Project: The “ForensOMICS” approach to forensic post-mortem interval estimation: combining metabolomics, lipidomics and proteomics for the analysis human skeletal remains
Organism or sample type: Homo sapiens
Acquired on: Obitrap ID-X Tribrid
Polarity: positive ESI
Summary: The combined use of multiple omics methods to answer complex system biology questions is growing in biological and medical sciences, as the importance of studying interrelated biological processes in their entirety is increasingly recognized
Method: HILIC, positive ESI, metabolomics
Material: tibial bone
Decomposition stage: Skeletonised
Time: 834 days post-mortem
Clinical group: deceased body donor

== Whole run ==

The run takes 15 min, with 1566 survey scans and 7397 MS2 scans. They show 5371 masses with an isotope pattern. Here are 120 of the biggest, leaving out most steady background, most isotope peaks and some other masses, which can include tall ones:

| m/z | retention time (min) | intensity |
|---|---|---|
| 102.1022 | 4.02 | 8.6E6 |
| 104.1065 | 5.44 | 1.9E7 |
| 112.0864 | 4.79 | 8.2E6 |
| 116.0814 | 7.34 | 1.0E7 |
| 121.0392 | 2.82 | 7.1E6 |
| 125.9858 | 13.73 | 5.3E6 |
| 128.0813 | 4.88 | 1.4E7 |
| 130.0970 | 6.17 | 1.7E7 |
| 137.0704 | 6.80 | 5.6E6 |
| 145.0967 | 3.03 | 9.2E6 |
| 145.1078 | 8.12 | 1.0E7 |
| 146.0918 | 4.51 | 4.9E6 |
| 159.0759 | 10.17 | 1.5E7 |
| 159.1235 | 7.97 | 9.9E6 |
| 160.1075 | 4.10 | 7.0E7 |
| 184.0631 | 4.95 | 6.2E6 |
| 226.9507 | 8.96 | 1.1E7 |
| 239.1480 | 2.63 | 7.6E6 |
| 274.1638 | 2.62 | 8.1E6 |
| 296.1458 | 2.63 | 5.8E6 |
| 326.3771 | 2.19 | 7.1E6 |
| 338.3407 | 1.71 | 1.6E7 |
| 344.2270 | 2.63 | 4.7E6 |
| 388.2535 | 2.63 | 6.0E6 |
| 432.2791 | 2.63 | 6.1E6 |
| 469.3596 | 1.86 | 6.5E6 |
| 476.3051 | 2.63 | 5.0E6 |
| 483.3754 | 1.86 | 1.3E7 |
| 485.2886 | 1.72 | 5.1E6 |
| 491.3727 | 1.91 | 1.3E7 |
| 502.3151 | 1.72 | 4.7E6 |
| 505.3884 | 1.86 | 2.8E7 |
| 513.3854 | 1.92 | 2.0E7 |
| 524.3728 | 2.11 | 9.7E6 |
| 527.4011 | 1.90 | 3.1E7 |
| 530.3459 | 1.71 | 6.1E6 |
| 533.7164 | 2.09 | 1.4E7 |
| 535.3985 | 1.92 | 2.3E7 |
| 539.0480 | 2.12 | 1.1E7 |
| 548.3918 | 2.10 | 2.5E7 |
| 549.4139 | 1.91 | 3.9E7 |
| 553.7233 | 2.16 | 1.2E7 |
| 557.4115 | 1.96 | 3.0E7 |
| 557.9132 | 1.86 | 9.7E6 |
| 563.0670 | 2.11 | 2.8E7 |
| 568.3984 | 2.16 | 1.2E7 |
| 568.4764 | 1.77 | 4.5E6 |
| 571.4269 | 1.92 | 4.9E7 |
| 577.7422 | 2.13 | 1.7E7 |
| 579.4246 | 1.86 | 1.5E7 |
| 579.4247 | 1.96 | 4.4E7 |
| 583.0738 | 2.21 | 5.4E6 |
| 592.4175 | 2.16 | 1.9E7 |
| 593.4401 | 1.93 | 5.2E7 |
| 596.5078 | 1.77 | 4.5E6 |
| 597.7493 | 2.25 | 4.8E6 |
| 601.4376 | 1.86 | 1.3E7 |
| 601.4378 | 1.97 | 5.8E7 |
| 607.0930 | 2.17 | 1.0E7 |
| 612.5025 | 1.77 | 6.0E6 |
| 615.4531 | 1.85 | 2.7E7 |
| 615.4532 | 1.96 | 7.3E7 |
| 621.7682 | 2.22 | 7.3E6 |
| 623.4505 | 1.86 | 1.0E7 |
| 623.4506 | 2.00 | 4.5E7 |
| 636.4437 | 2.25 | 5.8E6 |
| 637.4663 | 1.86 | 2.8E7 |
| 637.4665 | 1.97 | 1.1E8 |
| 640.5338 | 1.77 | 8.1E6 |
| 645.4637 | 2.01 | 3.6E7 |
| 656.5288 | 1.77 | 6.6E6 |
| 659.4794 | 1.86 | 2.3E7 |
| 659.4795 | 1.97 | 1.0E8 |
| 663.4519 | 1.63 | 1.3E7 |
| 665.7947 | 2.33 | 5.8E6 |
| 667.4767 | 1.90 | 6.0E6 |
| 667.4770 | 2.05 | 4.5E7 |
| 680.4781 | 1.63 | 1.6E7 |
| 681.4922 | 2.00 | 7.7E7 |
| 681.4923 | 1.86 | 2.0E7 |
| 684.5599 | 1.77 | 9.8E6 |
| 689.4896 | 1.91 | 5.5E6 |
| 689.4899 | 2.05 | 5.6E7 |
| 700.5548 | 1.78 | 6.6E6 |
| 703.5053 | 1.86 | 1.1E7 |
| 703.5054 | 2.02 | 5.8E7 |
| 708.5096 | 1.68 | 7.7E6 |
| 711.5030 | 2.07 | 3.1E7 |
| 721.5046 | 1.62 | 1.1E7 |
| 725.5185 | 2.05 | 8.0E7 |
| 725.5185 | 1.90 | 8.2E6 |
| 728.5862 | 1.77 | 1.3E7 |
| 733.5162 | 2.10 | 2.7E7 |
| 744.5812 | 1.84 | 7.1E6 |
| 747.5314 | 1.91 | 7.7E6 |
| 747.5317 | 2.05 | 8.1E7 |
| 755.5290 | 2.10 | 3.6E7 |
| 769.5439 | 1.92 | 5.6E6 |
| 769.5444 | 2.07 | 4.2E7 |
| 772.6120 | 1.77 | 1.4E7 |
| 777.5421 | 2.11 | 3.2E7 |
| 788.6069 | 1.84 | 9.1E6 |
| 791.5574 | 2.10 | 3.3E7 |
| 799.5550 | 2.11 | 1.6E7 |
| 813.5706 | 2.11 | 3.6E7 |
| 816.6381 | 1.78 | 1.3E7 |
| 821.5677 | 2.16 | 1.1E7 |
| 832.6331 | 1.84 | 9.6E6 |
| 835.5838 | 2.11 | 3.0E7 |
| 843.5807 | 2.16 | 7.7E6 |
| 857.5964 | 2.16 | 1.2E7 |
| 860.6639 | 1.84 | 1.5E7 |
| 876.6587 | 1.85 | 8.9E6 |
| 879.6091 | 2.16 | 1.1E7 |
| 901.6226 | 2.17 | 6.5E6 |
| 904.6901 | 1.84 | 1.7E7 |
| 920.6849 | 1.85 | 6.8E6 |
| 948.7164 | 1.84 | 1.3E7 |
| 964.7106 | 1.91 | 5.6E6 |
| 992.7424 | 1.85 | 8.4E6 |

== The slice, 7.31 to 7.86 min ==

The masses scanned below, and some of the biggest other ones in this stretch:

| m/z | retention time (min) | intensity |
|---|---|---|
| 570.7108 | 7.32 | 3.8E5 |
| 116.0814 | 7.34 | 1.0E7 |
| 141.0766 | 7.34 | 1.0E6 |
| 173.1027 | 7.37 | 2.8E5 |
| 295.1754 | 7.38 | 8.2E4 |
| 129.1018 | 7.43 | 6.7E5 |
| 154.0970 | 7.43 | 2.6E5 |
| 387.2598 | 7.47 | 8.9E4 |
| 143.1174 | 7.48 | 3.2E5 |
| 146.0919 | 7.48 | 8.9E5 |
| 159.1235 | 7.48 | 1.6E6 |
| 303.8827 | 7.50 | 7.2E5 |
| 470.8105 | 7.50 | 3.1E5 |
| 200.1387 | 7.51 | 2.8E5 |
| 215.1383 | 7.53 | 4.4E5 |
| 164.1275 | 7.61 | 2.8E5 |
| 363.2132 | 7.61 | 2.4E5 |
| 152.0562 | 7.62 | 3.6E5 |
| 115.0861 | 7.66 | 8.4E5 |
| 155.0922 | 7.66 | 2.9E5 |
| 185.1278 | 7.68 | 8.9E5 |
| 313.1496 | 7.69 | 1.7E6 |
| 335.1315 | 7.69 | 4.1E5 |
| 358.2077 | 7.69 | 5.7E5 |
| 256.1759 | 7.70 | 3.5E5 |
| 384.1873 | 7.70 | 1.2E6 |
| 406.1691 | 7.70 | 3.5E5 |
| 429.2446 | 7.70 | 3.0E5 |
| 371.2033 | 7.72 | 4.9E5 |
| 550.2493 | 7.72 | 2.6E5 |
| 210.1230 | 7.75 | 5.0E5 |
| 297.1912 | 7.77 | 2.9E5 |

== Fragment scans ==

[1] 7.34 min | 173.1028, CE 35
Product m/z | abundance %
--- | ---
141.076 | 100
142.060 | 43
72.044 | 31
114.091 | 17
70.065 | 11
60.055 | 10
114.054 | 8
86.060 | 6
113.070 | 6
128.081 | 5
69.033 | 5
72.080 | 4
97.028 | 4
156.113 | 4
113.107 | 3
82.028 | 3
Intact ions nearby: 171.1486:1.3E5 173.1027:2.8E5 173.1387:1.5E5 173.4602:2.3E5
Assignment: The ion is C6H13N4O2+. Confidence 0.99.
Assigned peaks: 69.033 C4H5O+ (loss of C2H8N4O); 70.065 C4H8N+ (loss of C2H5N3O2); 72.044 C3H6NO+ (loss of C3H7N3O); 72.080 C4H10N+ (loss of C2H3N3O2); 86.060 C4H8NO+ (loss of C2H5N3O); 113.070 C5H9N2O+ (loss of CH4N2O); 114.054 C5H8NO2+ (loss of CH5N3); 128.081 C5H10N3O+ (loss of CH3NO); 141.076 C5H9N4O+ (loss of CH4O); 142.060 C5H8N3O2+ (loss of CH5N)

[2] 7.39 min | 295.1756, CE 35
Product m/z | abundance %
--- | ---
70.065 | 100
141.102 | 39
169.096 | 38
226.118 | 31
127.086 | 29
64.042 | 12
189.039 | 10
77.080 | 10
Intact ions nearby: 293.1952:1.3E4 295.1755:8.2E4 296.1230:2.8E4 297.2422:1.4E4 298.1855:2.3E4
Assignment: Likely formula C14H22N4O3 ([M+H]+, ion C14H23N4O3+). Confidence 0.93.
Assigned peaks: 70.065 C4H8N+; 127.086 C6H11N2O+ (loss of C8H12N2O2); 141.102 C7H13N2O+ (loss of C7H10N2O2); 169.096 C8H13N2O2+ (loss of C6H10N2O); 226.118 C10H16N3O3+ (loss of C4H7N)

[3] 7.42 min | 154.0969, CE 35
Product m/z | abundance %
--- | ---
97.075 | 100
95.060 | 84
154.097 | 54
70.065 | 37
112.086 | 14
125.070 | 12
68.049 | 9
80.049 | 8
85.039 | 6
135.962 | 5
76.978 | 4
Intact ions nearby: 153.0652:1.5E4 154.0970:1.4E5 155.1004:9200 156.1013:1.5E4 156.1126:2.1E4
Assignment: The ion is C7H12N3O+. Confidence 1.00.
Assigned peaks: 68.049 C4H6N+ (loss of C3H6N2O); 70.065 C4H8N+ (loss of C3H4N2O); 80.049 C5H6N+ (loss of C2H6N2O); 85.039 C3H5N2O+ (loss of C4H7N); 95.060 C5H7N2+ (loss of C2H5NO); 97.075 C5H9N2+ (loss of C2H3NO); 112.086 C5H10N3+ (loss of C2H2O); 125.070 C6H9N2O+ (loss of CH3N); 154.097 C7H12N3O+ precursor

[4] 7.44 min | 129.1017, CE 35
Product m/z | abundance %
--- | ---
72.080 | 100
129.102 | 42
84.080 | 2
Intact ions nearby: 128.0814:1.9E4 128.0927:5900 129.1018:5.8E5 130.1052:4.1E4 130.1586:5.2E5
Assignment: Likely formula C6H12N2O ([M+H]+, ion C6H13N2O+). Confidence 0.98.
Assigned peaks: 72.080 C4H10N+ (loss of C2H3NO); 129.102 C6H13N2O+ precursor
Possible structures for C6H12N2O [M+H]+ (probability): 32% 2-amino-1-pyrrolidin-1-ylethanone, NCC(=O)N1CCCC1; 68% something else

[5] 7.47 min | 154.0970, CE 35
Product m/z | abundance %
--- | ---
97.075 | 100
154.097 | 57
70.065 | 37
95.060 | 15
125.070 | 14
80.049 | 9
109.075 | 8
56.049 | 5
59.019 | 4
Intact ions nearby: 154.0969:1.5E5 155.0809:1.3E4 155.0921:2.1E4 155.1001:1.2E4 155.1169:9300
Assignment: The ion is C7H12N3O+. Confidence 1.00.
Assigned peaks: 56.049 C3H6N+ (loss of C4H6N2O); 70.065 C4H8N+ (loss of C3H4N2O); 80.049 C5H6N+ (loss of C2H6N2O); 95.060 C5H7N2+ (loss of C2H5NO); 97.075 C5H9N2+ (loss of C2H3NO); 109.075 C6H9N2+ (loss of CH3NO); 125.070 C6H9N2O+ (loss of CH3N); 154.097 C7H12N3O+ precursor

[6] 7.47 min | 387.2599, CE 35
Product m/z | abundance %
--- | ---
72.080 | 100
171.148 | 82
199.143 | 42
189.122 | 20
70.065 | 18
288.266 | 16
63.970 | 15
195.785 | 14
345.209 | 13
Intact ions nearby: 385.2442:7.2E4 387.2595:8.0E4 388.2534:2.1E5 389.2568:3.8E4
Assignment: Likely formula C18H34N4O5 ([M+H]+, ion C18H35N4O5+). Confidence 0.96. Class: Polypeptides.
Assigned peaks: 70.065 C4H8N+; 72.080 C4H10N+; 171.148 C9H19N2O+; 189.122 C8H17N2O3+ (loss of C10H18N2O2); 199.143 C10H19N2O2+ (loss of C8H16N2O3)
Possible structures for C18H34N4O5 [M+H]+ (probability): 14% CC(NC(=O)C(NC(=O)C(NC(=O)C(N)C(C)C)C(C)C)C(C)C)C(=O)O (in silico); 86% something else

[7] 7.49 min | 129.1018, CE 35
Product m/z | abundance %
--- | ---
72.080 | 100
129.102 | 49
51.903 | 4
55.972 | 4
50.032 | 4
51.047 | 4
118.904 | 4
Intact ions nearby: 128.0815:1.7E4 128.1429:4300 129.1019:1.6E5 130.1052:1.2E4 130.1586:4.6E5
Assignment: The ion is C6H13N2O+. Confidence 0.97.
Assigned peaks: 72.080 C4H10N+ (loss of C2H3NO); 129.102 C6H13N2O+ precursor
Possible structures for C6H12N2O [M+H]+ (probability): 11% 2-amino-1-pyrrolidin-1-ylethanone, NCC(=O)N1CCCC1; 89% something else

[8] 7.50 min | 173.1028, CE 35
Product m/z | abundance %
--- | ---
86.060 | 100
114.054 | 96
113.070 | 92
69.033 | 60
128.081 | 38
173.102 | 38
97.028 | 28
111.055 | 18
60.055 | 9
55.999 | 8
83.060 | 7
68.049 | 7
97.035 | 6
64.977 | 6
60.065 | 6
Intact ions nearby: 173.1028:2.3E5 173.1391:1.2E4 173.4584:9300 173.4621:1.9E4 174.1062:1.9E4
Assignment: Likely formula C6H12N4O2 ([M+H]+, ion C6H13N4O2+). Confidence 1.00.
Assigned peaks: 68.049 C4H6N+ (loss of C2H7N3O2); 69.033 C4H5O+ (loss of C2H8N4O); 83.060 C4H7N2+ (loss of C2H6N2O2); 86.060 C4H8NO+ (loss of C2H5N3O); 111.055 C5H7N2O+ (loss of CH6N2O); 113.070 C5H9N2O+ (loss of CH4N2O); 114.054 C5H8NO2+ (loss of CH5N3); 128.081 C5H10N3O+ (loss of CH3NO); 173.102 C6H13N4O2+ precursor
Possible structures for C6H12N4O2 [M+H]+ (probability): 14% N=C(N)NCCCC(=O)C(N)=O (in silico); 86% something else

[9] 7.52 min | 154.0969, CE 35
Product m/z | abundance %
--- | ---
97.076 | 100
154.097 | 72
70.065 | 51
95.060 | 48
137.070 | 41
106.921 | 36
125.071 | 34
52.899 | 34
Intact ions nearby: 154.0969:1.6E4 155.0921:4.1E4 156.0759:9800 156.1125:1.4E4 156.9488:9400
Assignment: Likely formula C7H11N3O ([M+H]+, ion C7H12N3O+). Confidence 0.84.
Assigned peaks: 70.065 C4H8N+ (loss of C3H4N2O); 95.060 C5H7N2+ (loss of C2H5NO); 97.076 C5H9N2+ (loss of C2H3NO); 125.071 C6H9N2O+ (loss of CH3N); 137.070 C7H9N2O+ (loss of NH3); 154.097 C7H12N3O+ precursor
Possible structures for C7H11N3O [M+H]+ (probability): 13% 1-(2-aminoacetyl)pyrrolidine-2-carbonitrile, N#CC1CCCN1C(=O)CN; 87% something else

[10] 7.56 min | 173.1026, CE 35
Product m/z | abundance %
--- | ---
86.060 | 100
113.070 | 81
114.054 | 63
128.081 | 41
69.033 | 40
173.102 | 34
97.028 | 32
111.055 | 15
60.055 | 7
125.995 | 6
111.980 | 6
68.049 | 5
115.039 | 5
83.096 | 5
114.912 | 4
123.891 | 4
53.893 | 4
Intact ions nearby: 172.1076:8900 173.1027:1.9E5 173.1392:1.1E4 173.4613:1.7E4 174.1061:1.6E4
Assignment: Likely formula C6H12N4O2 ([M+H]+, ion C6H13N4O2+). Confidence 0.99. Class: Carboxylic acids and derivatives.
Assigned peaks: 68.049 C4H6N+ (loss of C2H7N3O2); 69.033 C4H5O+ (loss of C2H8N4O); 86.060 C4H8NO+ (loss of C2H5N3O); 111.055 C5H7N2O+ (loss of CH6N2O); 113.070 C5H9N2O+ (loss of CH4N2O); 114.054 C5H8NO2+ (loss of CH5N3); 128.081 C5H10N3O+ (loss of CH3NO); 173.102 C6H13N4O2+ precursor
Possible structures for C6H12N4O2 [M+H]+ (probability): 14% N=C(N)NCCCC(=O)C(N)=O (in silico); 86% something else

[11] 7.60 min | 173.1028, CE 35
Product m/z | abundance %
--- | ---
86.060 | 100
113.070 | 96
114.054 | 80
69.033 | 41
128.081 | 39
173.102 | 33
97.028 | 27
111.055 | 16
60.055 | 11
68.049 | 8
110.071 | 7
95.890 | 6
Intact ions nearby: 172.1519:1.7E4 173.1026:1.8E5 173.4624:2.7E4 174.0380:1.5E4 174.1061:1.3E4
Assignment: Likely formula C6H12N4O2 ([M+H]+, ion C6H13N4O2+). Confidence 1.00.
Assigned peaks: 68.049 C4H6N+ (loss of C2H7N3O2); 69.033 C4H5O+ (loss of C2H8N4O); 86.060 C4H8NO+ (loss of C2H5N3O); 110.071 C5H8N3+ (loss of CH5NO2); 111.055 C5H7N2O+ (loss of CH6N2O); 113.070 C5H9N2O+ (loss of CH4N2O); 114.054 C5H8NO2+ (loss of CH5N3); 128.081 C5H10N3O+ (loss of CH3NO); 173.102 C6H13N4O2+ precursor
Possible structures for C6H12N4O2 [M+H]+ (probability): 14% N=C(N)NCCCC(=O)C(N)=O (in silico); 86% something else

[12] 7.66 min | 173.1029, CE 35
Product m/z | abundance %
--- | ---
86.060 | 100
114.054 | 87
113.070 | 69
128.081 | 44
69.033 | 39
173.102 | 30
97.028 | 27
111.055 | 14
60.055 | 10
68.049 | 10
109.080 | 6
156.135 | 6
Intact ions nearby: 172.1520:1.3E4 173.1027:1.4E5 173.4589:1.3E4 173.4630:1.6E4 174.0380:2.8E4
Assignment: Likely formula C6H12N4O2 ([M+H]+, ion C6H13N4O2+). Confidence 1.00. Class: Carboxylic acids and derivatives.
Assigned peaks: 68.049 C4H6N+ (loss of C2H7N3O2); 69.033 C4H5O+ (loss of C2H8N4O); 86.060 C4H8NO+ (loss of C2H5N3O); 111.055 C5H7N2O+ (loss of CH6N2O); 113.070 C5H9N2O+ (loss of CH4N2O); 114.054 C5H8NO2+ (loss of CH5N3); 128.081 C5H10N3O+ (loss of CH3NO); 173.102 C6H13N4O2+ precursor
Possible structures for C6H12N4O2 [M+H]+ (probability): 14% N=C(N)NCCCC(=O)C(N)=O (in silico); 86% something else

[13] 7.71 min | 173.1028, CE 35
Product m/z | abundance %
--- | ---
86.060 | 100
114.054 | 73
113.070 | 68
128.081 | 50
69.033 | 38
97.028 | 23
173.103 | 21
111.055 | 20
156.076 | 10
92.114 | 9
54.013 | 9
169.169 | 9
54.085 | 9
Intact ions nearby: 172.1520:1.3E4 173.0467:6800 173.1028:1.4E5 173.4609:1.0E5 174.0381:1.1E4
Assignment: Likely formula C6H12N4O2 ([M+H]+, ion C6H13N4O2+). Confidence 0.99.
Assigned peaks: 69.033 C4H5O+ (loss of C2H8N4O); 86.060 C4H8NO+ (loss of C2H5N3O); 111.055 C5H7N2O+ (loss of CH6N2O); 113.070 C5H9N2O+ (loss of CH4N2O); 114.054 C5H8NO2+ (loss of CH5N3); 128.081 C5H10N3O+ (loss of CH3NO); 156.076 C6H10N3O2+ (loss of NH3); 173.103 C6H13N4O2+ precursor
Possible structures for C6H12N4O2 [M+H]+ (probability): 14% N=C(N)NCCCC(=O)C(N)=O (in silico); 86% something else

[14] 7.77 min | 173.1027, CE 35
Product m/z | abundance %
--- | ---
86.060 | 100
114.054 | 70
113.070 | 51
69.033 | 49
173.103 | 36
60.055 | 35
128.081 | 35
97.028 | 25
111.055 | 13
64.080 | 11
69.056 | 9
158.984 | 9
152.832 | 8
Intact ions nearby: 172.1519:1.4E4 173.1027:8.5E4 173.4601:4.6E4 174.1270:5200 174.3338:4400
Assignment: Likely formula C6H12N4O2 ([M+H]+, ion C6H13N4O2+). Confidence 0.99.
Assigned peaks: 69.033 C4H5O+ (loss of C2H8N4O); 86.060 C4H8NO+ (loss of C2H5N3O); 111.055 C5H7N2O+ (loss of CH6N2O); 113.070 C5H9N2O+ (loss of CH4N2O); 114.054 C5H8NO2+ (loss of CH5N3); 128.081 C5H10N3O+ (loss of CH3NO); 173.103 C6H13N4O2+ precursor
Possible structures for C6H12N4O2 [M+H]+ (probability): 14% N=C(N)NCCCC(=O)C(N)=O (in silico); 86% something else

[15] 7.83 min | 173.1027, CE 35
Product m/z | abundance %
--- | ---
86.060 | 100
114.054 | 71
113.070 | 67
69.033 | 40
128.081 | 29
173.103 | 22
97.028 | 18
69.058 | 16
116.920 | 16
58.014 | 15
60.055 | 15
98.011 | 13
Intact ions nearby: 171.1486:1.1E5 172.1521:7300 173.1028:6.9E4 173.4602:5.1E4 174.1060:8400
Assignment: Likely formula C6H12N4O2 ([M+H]+, ion C6H13N4O2+). Confidence 0.98.
Assigned peaks: 69.033 C4H5O+ (loss of C2H8N4O); 86.060 C4H8NO+ (loss of C2H5N3O); 98.011 C3H2N2O2+•; 113.070 C5H9N2O+ (loss of CH4N2O); 114.054 C5H8NO2+ (loss of CH5N3); 128.081 C5H10N3O+ (loss of CH3NO); 173.103 C6H13N4O2+ precursor
Possible structures for C6H12N4O2 [M+H]+ (probability): 14% N=C(N)NCCCC(=O)C(N)=O (in silico); 86% something else

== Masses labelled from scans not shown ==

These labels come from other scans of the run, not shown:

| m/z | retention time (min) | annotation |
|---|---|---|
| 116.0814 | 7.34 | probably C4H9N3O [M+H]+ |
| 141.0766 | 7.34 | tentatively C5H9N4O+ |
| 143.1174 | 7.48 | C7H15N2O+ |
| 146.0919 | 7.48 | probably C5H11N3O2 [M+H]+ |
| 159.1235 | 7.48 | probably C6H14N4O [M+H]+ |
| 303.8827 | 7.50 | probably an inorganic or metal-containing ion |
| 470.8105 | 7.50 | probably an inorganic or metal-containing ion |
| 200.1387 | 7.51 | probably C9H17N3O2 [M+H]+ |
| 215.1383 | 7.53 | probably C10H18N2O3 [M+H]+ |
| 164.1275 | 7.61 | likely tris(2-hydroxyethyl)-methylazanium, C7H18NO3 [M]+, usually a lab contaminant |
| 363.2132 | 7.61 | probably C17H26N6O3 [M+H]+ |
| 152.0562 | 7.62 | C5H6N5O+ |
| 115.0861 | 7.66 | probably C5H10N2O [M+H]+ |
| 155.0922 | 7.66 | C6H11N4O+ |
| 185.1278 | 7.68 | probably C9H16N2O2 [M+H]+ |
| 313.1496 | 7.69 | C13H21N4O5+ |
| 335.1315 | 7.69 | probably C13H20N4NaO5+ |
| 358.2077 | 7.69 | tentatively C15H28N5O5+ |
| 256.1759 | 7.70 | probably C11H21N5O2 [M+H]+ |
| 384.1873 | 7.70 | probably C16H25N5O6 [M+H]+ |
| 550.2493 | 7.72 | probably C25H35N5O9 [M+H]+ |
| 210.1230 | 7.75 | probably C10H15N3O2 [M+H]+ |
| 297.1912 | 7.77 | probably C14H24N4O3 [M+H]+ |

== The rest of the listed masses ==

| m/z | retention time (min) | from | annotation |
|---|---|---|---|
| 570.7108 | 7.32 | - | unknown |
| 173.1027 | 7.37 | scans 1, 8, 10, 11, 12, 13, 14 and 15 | probably C6H12N4O2 [M+H]+ |
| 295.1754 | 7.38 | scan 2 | probably C14H22N4O3 [M+H]+ |
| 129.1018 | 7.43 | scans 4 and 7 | probably C6H12N2O [M+H]+ |
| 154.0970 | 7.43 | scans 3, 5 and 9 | probably C7H11N3O [M+H]+ |
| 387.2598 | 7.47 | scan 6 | probably C18H34N4O5 [M+H]+ |
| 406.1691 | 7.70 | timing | probably [M+Na]+ of the molecule that gives 384.1873 (C16H25N5O6) |
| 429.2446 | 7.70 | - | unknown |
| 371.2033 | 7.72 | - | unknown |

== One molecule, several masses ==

- At 7.70 min, 2 masses probably come from one molecule, C16H25N5O6: 384.1873 [M+H]+ and 406.1691 [M+Na]+.